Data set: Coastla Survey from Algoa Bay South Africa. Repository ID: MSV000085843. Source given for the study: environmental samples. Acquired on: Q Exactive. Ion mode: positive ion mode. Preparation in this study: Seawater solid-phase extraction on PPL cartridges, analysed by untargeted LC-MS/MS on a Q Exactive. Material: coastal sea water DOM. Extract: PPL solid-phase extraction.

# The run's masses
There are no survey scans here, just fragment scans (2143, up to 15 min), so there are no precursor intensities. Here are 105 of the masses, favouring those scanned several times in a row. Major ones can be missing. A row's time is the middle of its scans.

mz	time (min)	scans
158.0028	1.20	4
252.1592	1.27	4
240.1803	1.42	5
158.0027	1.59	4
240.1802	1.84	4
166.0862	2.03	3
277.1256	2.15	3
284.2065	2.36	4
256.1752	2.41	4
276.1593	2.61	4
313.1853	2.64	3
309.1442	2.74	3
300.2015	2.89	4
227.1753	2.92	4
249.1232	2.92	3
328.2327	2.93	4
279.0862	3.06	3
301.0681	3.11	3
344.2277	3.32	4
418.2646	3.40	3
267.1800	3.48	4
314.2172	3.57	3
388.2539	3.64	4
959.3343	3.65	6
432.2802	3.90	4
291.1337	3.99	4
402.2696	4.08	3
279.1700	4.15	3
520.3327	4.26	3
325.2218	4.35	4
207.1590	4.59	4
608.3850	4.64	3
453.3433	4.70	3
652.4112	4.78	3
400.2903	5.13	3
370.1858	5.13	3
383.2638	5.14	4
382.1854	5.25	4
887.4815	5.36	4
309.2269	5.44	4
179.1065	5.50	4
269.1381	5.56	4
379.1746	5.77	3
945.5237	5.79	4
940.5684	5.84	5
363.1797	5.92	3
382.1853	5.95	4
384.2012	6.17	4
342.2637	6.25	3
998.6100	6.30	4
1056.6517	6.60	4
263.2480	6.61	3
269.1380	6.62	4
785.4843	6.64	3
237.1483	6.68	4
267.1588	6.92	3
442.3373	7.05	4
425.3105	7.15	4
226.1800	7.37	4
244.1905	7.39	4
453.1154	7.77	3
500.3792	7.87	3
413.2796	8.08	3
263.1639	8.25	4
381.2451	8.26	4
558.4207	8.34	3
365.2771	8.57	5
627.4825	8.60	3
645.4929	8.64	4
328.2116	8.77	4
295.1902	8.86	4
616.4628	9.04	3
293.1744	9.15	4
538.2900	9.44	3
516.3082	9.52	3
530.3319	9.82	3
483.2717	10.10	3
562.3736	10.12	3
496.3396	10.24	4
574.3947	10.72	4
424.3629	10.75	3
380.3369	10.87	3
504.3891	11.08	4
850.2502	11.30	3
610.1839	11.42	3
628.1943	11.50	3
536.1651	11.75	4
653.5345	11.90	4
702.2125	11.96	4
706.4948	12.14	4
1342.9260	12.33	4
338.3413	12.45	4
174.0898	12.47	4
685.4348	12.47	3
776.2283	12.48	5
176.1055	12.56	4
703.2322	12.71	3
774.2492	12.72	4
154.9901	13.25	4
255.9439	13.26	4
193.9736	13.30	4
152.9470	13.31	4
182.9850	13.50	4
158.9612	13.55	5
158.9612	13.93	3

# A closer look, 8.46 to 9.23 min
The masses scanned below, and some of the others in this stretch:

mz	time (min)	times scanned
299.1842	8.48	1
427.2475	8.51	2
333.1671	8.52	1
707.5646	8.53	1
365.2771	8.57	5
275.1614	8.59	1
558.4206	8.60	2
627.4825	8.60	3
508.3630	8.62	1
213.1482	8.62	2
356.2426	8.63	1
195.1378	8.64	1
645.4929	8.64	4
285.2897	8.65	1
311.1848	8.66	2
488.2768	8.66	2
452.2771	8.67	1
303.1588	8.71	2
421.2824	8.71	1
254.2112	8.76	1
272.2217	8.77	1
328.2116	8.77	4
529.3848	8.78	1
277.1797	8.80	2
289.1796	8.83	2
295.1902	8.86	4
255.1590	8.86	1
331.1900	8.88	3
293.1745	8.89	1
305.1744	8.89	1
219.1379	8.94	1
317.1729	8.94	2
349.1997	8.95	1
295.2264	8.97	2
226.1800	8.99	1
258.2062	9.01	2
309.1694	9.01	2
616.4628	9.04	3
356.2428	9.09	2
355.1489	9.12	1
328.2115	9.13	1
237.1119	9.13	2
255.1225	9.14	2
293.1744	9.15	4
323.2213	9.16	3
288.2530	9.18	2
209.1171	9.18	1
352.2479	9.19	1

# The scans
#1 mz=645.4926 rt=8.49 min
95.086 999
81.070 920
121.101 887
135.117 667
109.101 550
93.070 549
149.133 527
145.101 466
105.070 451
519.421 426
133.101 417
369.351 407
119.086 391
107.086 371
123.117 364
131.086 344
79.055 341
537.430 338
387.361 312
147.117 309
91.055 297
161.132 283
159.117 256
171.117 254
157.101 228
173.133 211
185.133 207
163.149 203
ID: Ion formula probably C36H69O9+. This ion alone may not settle the call.
Assigned peaks: 79.055: C6H7+; 81.070: C6H9+; 91.055: C7H7+; 93.070: C7H9+; 95.086: C7H11+; 105.070: C8H9+; 107.086: C8H11+; 109.101: C8H13+; 119.086: C9H11+; 121.101: C9H13+; 123.117: C9H15+; 131.086: C10H11+; 133.101: C10H13+; 135.117: C10H15+; 145.101: C11H13+; 147.117: C11H15+; 149.133: C11H17+; 157.101: C12H13+; 159.117: C12H15+; 161.132: C12H17+; 163.149: C12H19+; 171.117: C13H15+; 173.133: C13H17+; 185.133: C14H17+

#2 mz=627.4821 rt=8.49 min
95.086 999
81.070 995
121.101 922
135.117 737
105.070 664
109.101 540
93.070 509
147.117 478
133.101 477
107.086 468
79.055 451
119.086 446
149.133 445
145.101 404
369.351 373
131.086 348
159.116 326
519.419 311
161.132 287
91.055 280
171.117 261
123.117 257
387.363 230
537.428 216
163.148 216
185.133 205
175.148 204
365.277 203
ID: Likely formula C36H66O8 ([M+H]+, ion C36H67O8+).
Assigned peaks: 79.055: C6H7+; 81.070: C6H9+; 91.055: C7H7+; 93.070: C7H9+; 95.086: C7H11+; 105.070: C8H9+; 107.086: C8H11+; 109.101: C8H13+; 119.086: C9H11+; 121.101: C9H13+; 123.117: C9H15+; 131.086: C10H11+; 133.101: C10H13+; 135.117: C10H15+; 145.101: C11H13+; 147.117: C11H15+; 149.133: C11H17+; 159.116: C12H15+; 161.132: C12H17+; 163.148: C12H19+; 171.117: C13H15+; 175.148: C13H19+; 185.133: C14H17+; 387.363: C27H47O+

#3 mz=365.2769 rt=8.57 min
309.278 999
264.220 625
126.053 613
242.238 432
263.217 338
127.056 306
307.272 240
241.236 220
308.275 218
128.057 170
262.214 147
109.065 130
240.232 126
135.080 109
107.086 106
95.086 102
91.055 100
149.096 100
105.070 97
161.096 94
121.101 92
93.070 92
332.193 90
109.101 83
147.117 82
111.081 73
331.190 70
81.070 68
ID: Tentatively Lauramidopropyl betaine, CCCCCCCCCCCC(=O)NCCC[N+](C)(C)CC(=O)[O-] or a related isomer (C19H38N2O3, [M+Na]+). Class: Carboxylic acids and derivatives.
Assigned peaks: 81.070: C6H9+; 91.055: C7H7+; 93.070: C7H9+; 95.086: C7H11+; 105.070: C8H9+; 107.086: C8H11+; 109.065: C7H9O+; 109.101: C8H13+; 111.081: C7H11O+; 121.101: C9H13+; 126.053: C4H9NNaO2+; 135.080: C9H11O+; 147.117: C11H15+; 149.096: C10H13O+; 161.096: C11H13O+; 240.232: C15H30NO+; 262.214: C15H29NNaO+; 264.220: C16H28N2O+•; 307.272: C17H36N2NaO+ loss of C2H2O2; 309.278: C18H38NaO2+ loss of CN2O

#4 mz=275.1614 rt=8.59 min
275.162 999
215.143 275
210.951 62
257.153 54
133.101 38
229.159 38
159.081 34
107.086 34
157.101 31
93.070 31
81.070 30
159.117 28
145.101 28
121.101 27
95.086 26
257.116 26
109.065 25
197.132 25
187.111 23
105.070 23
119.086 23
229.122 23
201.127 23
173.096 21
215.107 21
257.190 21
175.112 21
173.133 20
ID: Likely formula C15H24O3 ([M+Na]+, ion C15H24NaO3+).
Assigned peaks: 81.070: C6H9+; 93.070: C7H9+; 95.086: C7H11+; 105.070: C8H9+; 107.086: C8H11+; 109.065: C7H9O+; 119.086: C9H11+; 121.101: C9H13+; 133.101: C10H13+; 145.101: C11H13+; 157.101: C12H13+; 159.117: C12H15+; 173.096: C12H13O+; 173.133: C13H17+; 175.112: C12H15O+; 187.111: C13H15O+; 197.132: C15H17+; 201.127: C14H17O+; 215.143: C15H19O+; 257.153: C15H22NaO2+ loss of H2O; 275.162: C15H24NaO3+ precursor

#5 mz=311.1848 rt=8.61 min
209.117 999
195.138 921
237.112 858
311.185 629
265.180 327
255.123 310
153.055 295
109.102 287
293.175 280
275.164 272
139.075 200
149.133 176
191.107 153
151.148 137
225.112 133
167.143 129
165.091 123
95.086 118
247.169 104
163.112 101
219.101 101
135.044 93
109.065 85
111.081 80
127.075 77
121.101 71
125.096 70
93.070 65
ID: Ion formula C17H27O5+; adduct and structure open. A better scan would help confirm this.
Assigned peaks: 93.070: C7H9+; 95.086: C7H11+; 109.065: C7H9O+; 109.102: C8H13+; 111.081: C7H11O+; 121.101: C9H13+; 125.096: C8H13O+; 127.075: C7H11O2+; 135.044: C8H7O2+; 139.075: C8H11O2+; 149.133: C11H17+; 151.148: C11H19+; 153.055: C8H9O3+; 163.112: C11H15O+; 165.091: C10H13O2+; 167.143: C11H19O+; 191.107: C12H15O2+; 195.138: C12H19O2+; 209.117: C12H17O3+; 225.112: C12H17O4+ loss of C5H10O; 237.112: C13H17O4+ loss of C4H10O; 247.169: C16H23O2+ loss of CH2O2 + H2O; 255.123: C13H19O5+ loss of C4H8; 265.180: C16H25O3+ loss of CH2O2; 275.164: C17H23O3+ loss of 2 H2O; 293.175: C17H25O4+ loss of H2O; 311.185: C17H27O5+ precursor

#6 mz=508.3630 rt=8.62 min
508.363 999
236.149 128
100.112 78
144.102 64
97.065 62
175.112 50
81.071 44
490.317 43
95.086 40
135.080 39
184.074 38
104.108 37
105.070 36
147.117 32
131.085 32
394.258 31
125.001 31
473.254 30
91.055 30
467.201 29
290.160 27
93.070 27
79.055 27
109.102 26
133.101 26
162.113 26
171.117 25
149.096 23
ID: [M+H]+ of LDGTS 19:4, C29H49NO6 (rule-based lipid annotation).
Assigned peaks: 79.055: C6H7+; 81.071: C6H9+; 91.055: C7H7+; 93.070: C7H9+; 95.086: C7H11+; 97.065: C6H9O+; 100.112: C6H14N+; 105.070: C8H9+; 109.102: C8H13+; 131.085: C10H11+; 133.101: C10H13+; 135.080: C9H11O+; 144.102: C7H14NO2+; 147.117: C11H15+; 149.096: C10H13O+; 162.113: C7H16NO3+; 171.117: C13H15+; 175.112: C12H15O+; 290.160: C13H24NO6+; 394.258: C22H36NO5+; 508.363: C29H50NO6+ precursor

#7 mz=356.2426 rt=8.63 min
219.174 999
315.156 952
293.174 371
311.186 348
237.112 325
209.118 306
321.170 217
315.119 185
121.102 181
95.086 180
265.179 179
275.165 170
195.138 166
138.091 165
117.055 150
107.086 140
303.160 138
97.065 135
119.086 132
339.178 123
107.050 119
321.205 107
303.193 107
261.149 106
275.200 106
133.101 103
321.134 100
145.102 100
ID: Likely formula C19H30O5 ([M+NH4]+, ion C19H34NO5+). A better scan would help confirm this.
Assigned peaks: 95.086: C7H11+; 97.065: C6H9O+; 107.050: C7H7O+; 107.086: C8H11+; 117.055: C5H9O3+; 119.086: C9H11+; 121.102: C9H13+; 133.101: C10H13+; 145.102: C11H13+; 195.138: C12H19O2+; 209.118: C12H17O3+; 219.174: C15H23O+; 261.149: C16H21O3+; 275.165: C17H23O3+; 311.186: C17H27O5+ loss of C2H7N

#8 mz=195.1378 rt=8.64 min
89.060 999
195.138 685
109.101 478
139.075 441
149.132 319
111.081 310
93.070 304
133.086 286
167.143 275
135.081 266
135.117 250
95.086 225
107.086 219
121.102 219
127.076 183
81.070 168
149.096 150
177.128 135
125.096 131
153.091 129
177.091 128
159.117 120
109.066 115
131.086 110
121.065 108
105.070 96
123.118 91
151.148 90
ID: Likely formula C12H18O2 ([M+H]+, ion C12H19O2+).
Assigned peaks: 81.070: C6H9+; 93.070: C7H9+; 95.086: C7H11+; 105.070: C8H9+ loss of C4H10O2; 107.086: C8H11+ loss of C4H8O2; 109.066: C7H9O+ loss of C5H10O; 109.101: C8H13+ loss of C4H6O2; 111.081: C7H11O+ loss of C5H8O; 121.065: C8H9O+ loss of C4H10O; 121.102: C9H13+ loss of C3H6O2; 123.118: C9H15+ loss of C3H4O2; 125.096: C8H13O+ loss of C4H6O; 127.076: C7H11O2+ loss of C5H8; 131.086: C10H11+; 135.081: C9H11O+ loss of C3H8O; 135.117: C10H15+ loss of C2H4O2; 139.075: C8H11O2+ loss of C4H8; 149.096: C10H13O+ loss of C2H6O; 149.132: C11H17+ loss of CH2O2; 151.148: C11H19+ loss of CO2; 153.091: C9H13O2+ loss of C3H6; 159.117: C12H15+ loss of 2 H2O; 167.143: C11H19O+ loss of CO; 177.128: C12H17O+ loss of H2O; 195.138: C12H19O2+ precursor

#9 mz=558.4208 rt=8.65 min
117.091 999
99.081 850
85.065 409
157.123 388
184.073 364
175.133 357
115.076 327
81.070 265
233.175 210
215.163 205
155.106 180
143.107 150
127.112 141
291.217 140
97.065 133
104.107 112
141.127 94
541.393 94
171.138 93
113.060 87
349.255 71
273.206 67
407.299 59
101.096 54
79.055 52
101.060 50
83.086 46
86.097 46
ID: Small ions: 171.138 C10H19O2+, 157.123 C9H17O2+, 143.107 C8H15O2+, 141.127 C9H17O+, 127.112 C8H15O+, 117.091 C6H13O2+, 115.076 C6H11O2+, 113.060 C6H9O2+, 104.107 C5H14NO+, 101.096 C6H13O+, 99.081 C6H11O+, 97.065 C6H9O+, 85.065 C5H9O+, 81.070 C6H9+. No formula scored well. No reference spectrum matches.

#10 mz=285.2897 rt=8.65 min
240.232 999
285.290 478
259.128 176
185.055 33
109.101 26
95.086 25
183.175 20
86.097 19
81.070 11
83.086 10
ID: Likely N-[3-(Dimethylamino)propyl]dodecanamide, CCCCCCCCCCCC(=O)NCCCN(C)C or a close isomer (C17H36N2O, [M+H]+). Class: Fatty Acyls.
Assigned peaks: 240.232: C15H30NO+ loss of C2H7N; 285.290: C17H37N2O+ precursor

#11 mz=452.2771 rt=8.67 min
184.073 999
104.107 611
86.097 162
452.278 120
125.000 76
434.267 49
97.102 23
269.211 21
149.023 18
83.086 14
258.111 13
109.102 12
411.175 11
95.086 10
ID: Fragments are those of a lysophosphatidylcholine. Mass fits LPC 13:1, C21H42NO7P, as [M+H]+.
Assigned peaks: 86.097: C5H12N+; 104.107: C5H14NO+; 125.000: C2H6O4P+; 184.073: C5H15NO4P+; 434.267: C21H41NO6P+ loss of H2O; 452.278: C21H43NO7P+ precursor

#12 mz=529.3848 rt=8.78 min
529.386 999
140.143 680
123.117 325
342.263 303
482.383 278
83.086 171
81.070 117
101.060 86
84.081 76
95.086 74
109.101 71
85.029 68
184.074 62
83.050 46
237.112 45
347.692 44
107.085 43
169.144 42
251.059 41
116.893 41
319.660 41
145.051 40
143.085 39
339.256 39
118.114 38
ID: Ion formula probably C28H53N2O7+.
Assigned peaks: 81.070: C6H9+; 83.050: C5H7O+; 83.086: C6H11+; 84.081: C5H10N+; 85.029: C4H5O2+; 95.086: C7H11+; 101.060: C5H9O2+; 107.085: C8H11+; 109.101: C8H13+; 123.117: C9H15+; 140.143: C9H18N+; 145.051: C6H9O4+; 237.112: C13H17O4+; 529.386: C28H53N2O7+ precursor

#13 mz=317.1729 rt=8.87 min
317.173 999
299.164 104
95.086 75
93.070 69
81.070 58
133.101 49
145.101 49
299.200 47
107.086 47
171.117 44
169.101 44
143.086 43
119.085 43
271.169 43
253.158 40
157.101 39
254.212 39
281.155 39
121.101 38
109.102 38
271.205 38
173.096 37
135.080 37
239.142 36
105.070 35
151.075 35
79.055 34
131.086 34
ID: Precursor loses H2O to 299.164, CH2O2 to 271.169, CH2O2 + H2O to 253.158. Small ions: 157.101 C12H13+, 145.101 C11H13+, 133.101 C10H13+, 131.086 C10H11+, 121.101 C9H13+, 119.085 C9H11+, 109.102 C8H13+, 107.086 C8H11+, 105.070 C8H9+, 95.086 C7H11+, 93.070 C7H9+, 81.070 C6H9+, 79.055 C6H7+. No formula scored well. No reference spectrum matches.

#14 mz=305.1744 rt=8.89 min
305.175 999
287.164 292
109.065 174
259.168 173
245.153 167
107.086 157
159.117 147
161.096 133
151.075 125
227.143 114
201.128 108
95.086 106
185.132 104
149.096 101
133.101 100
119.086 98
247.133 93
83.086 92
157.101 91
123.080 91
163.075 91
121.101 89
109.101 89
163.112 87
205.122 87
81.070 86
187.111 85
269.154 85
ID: Ion formula C18H25O4+; adduct and structure open.
Assigned peaks: 81.070: C6H9+; 83.086: C6H11+; 95.086: C7H11+; 107.086: C8H11+; 109.065: C7H9O+; 109.101: C8H13+; 119.086: C9H11+; 121.101: C9H13+; 123.080: C8H11O+; 133.101: C10H13+; 149.096: C10H13O+; 151.075: C9H11O2+; 157.101: C12H13+; 159.117: C12H15+; 161.096: C11H13O+; 163.075: C10H11O2+; 163.112: C11H15O+; 185.132: C14H17+; 187.111: C13H15O+; 201.128: C14H17O+; 205.122: C13H17O2+; 227.143: C16H19O+ loss of C2H6O3; 247.133: C15H19O3+ loss of C3H6O; 269.154: C18H21O2+ loss of 2 H2O; 305.175: C18H25O4+ precursor

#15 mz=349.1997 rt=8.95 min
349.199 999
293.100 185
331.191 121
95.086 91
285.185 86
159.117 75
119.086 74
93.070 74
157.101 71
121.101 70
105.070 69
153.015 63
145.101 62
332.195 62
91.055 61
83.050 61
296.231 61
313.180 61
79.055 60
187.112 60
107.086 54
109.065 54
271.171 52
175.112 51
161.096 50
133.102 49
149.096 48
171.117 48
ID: Precursor loses H2O to 331.191, 2 H2O to 313.180, CH2O2 + H2O to 285.185. Small ions: 159.117 C12H15+, 157.101 C12H13+, 149.096 C10H13O+, 145.101 C11H13+, 133.102 C10H13+, 121.101 C9H13+, 119.086 C9H11+, 109.065 C7H9O+, 107.086 C8H11+, 105.070 C8H9+, 95.086 C7H11+, 93.070 C7H9+, 91.055 C7H7+, 83.050 C5H7O+, 79.055 C6H7+. No formula scored well. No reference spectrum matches.

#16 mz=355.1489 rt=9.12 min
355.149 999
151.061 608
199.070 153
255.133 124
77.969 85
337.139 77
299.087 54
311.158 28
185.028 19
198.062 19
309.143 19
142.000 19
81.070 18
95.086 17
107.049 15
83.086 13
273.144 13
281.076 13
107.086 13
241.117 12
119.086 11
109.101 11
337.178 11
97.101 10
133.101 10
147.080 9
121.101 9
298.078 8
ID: Precursor loses H2O to 337.139. Small ions: 151.061 C6H7N4O+. Formula candidates: C15H20N6NaO3+ 0.11; C10H24N6O6P+ 0.11. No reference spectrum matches.

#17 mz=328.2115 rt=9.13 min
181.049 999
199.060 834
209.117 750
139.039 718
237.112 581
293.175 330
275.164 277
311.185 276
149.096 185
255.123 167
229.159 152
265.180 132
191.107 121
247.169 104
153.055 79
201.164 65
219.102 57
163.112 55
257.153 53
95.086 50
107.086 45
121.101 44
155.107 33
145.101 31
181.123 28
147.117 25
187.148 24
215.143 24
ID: Likely formula C17H26O5 ([M+NH4]+, ion C17H30NO5+).
Assigned peaks: 95.086: C7H11+; 107.086: C8H11+; 121.101: C9H13+; 139.039: C7H7O3+; 149.096: C10H13O+; 153.055: C8H9O3+; 163.112: C11H15O+; 199.060: C9H11O5+; 201.164: C15H21+; 209.117: C12H17O3+; 229.159: C16H21O+; 247.169: C16H23O2+; 255.123: C13H19O5+ loss of C4H11N; 265.180: C16H25O3+ loss of CH5NO2; 293.175: C17H25O4+ loss of H2O + NH3

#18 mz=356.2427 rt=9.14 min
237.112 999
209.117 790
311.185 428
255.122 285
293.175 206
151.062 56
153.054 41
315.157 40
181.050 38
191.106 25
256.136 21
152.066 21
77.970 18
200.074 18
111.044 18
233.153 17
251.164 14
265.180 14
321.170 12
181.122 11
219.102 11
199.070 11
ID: Likely formula C19H30O5 ([M+NH4]+, ion C19H34NO5+).
Assigned peaks: 153.054: C8H9O3+; 209.117: C12H17O3+; 255.122: C13H19O5+; 293.175: C17H25O4+; 311.185: C17H27O5+ loss of C2H7N

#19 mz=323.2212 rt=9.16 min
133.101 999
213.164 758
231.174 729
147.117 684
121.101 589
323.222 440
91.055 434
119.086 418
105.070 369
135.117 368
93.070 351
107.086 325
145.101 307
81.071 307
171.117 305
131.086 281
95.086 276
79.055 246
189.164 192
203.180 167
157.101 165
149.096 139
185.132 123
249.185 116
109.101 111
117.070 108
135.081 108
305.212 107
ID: Ion formula C19H31O4+; adduct and structure open.
Assigned peaks: 79.055: C6H7+; 81.071: C6H9+; 91.055: C7H7+; 93.070: C7H9+; 95.086: C7H11+; 105.070: C8H9+; 107.086: C8H11+; 109.101: C8H13+; 117.070: C9H9+; 119.086: C9H11+; 121.101: C9H13+; 131.086: C10H11+; 133.101: C10H13+; 135.081: C9H11O+; 135.117: C10H15+; 145.101: C11H13+; 147.117: C11H15+; 149.096: C10H13O+; 157.101: C12H13+; 171.117: C13H15+; 189.164: C14H21+; 203.180: C15H23+; 213.164: C16H21+; 231.174: C16H23O+ loss of C3H8O3; 249.185: C16H25O2+ loss of C3H6O2; 305.212: C19H29O3+ loss of H2O; 323.222: C19H31O4+ precursor

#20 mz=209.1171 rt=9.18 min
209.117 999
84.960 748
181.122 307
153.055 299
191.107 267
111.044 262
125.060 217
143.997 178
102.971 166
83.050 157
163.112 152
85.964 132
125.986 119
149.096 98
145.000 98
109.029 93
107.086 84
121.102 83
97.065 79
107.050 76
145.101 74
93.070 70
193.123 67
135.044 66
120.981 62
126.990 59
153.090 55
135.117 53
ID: Ion formula C12H17O3+; adduct and structure open.
Assigned peaks: 83.050: C5H7O+; 93.070: C7H9+; 97.065: C6H9O+; 107.050: C7H7O+; 107.086: C8H11+; 109.029: C6H5O2+; 111.044: C6H7O2+ loss of C6H10O; 121.102: C9H13+ loss of C3H4O3; 125.060: C7H9O2+ loss of C5H8O; 135.044: C8H7O2+ loss of C4H10O; 135.117: C10H15+ loss of C2H2O3; 145.101: C11H13+ loss of CH2O2 + H2O; 149.096: C10H13O+ loss of C2H4O2; 153.055: C8H9O3+ loss of C4H8; 163.112: C11H15O+ loss of CH2O2; 181.122: C11H17O2+ loss of CO; 191.107: C12H15O2+ loss of H2O; 209.117: C12H17O3+ precursor

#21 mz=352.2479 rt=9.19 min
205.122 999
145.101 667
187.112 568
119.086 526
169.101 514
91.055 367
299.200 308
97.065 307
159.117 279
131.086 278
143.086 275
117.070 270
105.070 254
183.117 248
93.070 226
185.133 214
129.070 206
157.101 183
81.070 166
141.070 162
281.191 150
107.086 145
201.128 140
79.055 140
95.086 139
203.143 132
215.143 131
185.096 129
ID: Likely formula C20H30O4 ([M+NH4]+, ion C20H34NO4+).
Assigned peaks: 79.055: C6H7+; 81.070: C6H9+; 91.055: C7H7+; 93.070: C7H9+; 95.086: C7H11+; 97.065: C6H9O+; 105.070: C8H9+; 107.086: C8H11+; 117.070: C9H9+; 119.086: C9H11+; 129.070: C10H9+; 131.086: C10H11+; 141.070: C11H9+; 143.086: C11H11+; 145.101: C11H13+; 157.101: C12H13+; 159.117: C12H15+; 169.101: C13H13+; 183.117: C14H15+; 185.096: C13H13O+; 185.133: C14H17+; 187.112: C13H15O+; 203.143: C14H19O+; 205.122: C13H17O2+; 281.191: C20H25O+

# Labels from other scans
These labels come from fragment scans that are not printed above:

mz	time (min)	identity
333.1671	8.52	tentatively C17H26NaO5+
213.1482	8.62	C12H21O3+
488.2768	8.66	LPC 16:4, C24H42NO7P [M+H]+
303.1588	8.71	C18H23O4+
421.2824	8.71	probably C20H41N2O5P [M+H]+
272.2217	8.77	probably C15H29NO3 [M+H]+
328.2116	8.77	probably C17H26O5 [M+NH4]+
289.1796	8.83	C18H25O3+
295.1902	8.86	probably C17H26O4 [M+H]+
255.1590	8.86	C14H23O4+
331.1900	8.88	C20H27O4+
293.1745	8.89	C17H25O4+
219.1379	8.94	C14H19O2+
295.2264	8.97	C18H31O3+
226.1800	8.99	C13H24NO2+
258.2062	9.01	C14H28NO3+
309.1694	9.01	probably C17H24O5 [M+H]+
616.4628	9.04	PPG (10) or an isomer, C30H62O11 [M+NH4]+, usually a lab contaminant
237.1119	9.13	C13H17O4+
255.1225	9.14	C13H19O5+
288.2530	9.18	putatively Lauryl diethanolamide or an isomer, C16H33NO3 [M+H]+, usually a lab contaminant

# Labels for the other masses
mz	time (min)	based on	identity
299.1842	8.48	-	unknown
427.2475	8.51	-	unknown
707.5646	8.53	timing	probably [2M+Na]+ of the molecule that gives 365.2771 (tentatively Lauramidopropyl betaine or an isomer), usually a lab contaminant
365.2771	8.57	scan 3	tentatively Lauramidopropyl betaine or an isomer, C19H38N2O3 [M+Na]+, usually a lab contaminant
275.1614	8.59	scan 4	probably C15H24O3 [M+Na]+
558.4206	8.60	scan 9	unknown
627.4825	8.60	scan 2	probably C36H66O8 [M+H]+
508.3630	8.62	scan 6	LDGTS 19:4, C29H49NO6 [M+H]+
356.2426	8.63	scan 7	probably C19H30O5 [M+NH4]+
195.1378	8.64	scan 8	probably C12H18O2 [M+H]+
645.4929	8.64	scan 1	tentatively C36H69O9+
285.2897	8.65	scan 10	likely N-[3-(Dimethylamino)propyl]dodecanamide or an isomer, C17H36N2O [M+H]+, usually a lab contaminant
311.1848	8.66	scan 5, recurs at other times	probably C17H27O5+ (perhaps background, or a peak's tail)
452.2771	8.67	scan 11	LPC 13:1, C21H42NO7P [M+H]+
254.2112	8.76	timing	probably [M+H-H2O]+ of the molecule that gives 272.2217 (C15H29NO3)
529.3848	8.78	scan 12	tentatively C28H53N2O7+
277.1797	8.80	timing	probably [M+H-H2O]+ of the molecule that gives 295.1902 (C17H26O4)
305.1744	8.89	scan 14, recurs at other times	C18H25O4+ (perhaps background, or a peak's tail)
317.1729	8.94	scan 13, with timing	probably [M+Na]+ of the molecule that gives 295.1902 (C17H26O4)
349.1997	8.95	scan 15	unknown
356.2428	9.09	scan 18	probably C19H30O5 [M+NH4]+
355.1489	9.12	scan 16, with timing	probably [M+2Na-H]+ of the molecule that gives 328.2115 (C17H26O5)
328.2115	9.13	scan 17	probably C17H26O5 [M+NH4]+
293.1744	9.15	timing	probably [M+H-H2O]+ of the molecule that gives 328.2115 (C17H26O5)
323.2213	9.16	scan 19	C19H31O4+
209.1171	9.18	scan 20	C12H17O3+
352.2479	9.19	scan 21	probably C20H30O4 [M+NH4]+

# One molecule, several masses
- At 8.57 min, 2 masses probably come from one molecule, tentatively Lauramidopropyl betaine or an isomer (C19H38N2O3), usually a lab contaminant: 365.2771 [M+Na]+ and 707.5646 [2M+Na]+.
- At 8.77 min, 2 masses probably come from one molecule, C15H29NO3: 272.2217 [M+H]+ and 254.2112 [M+H-H2O]+.
- At 8.86 min, 3 masses probably come from one molecule, C17H26O4: 295.1902 [M+H]+, 317.1729 [M+Na]+ and 277.1797 [M+H-H2O]+.
- At 9.13 min, 3 masses probably come from one molecule, C17H26O5: 328.2115 [M+NH4]+, 293.1744 [M+H-H2O]+ and 355.1489 [M+2Na-H]+.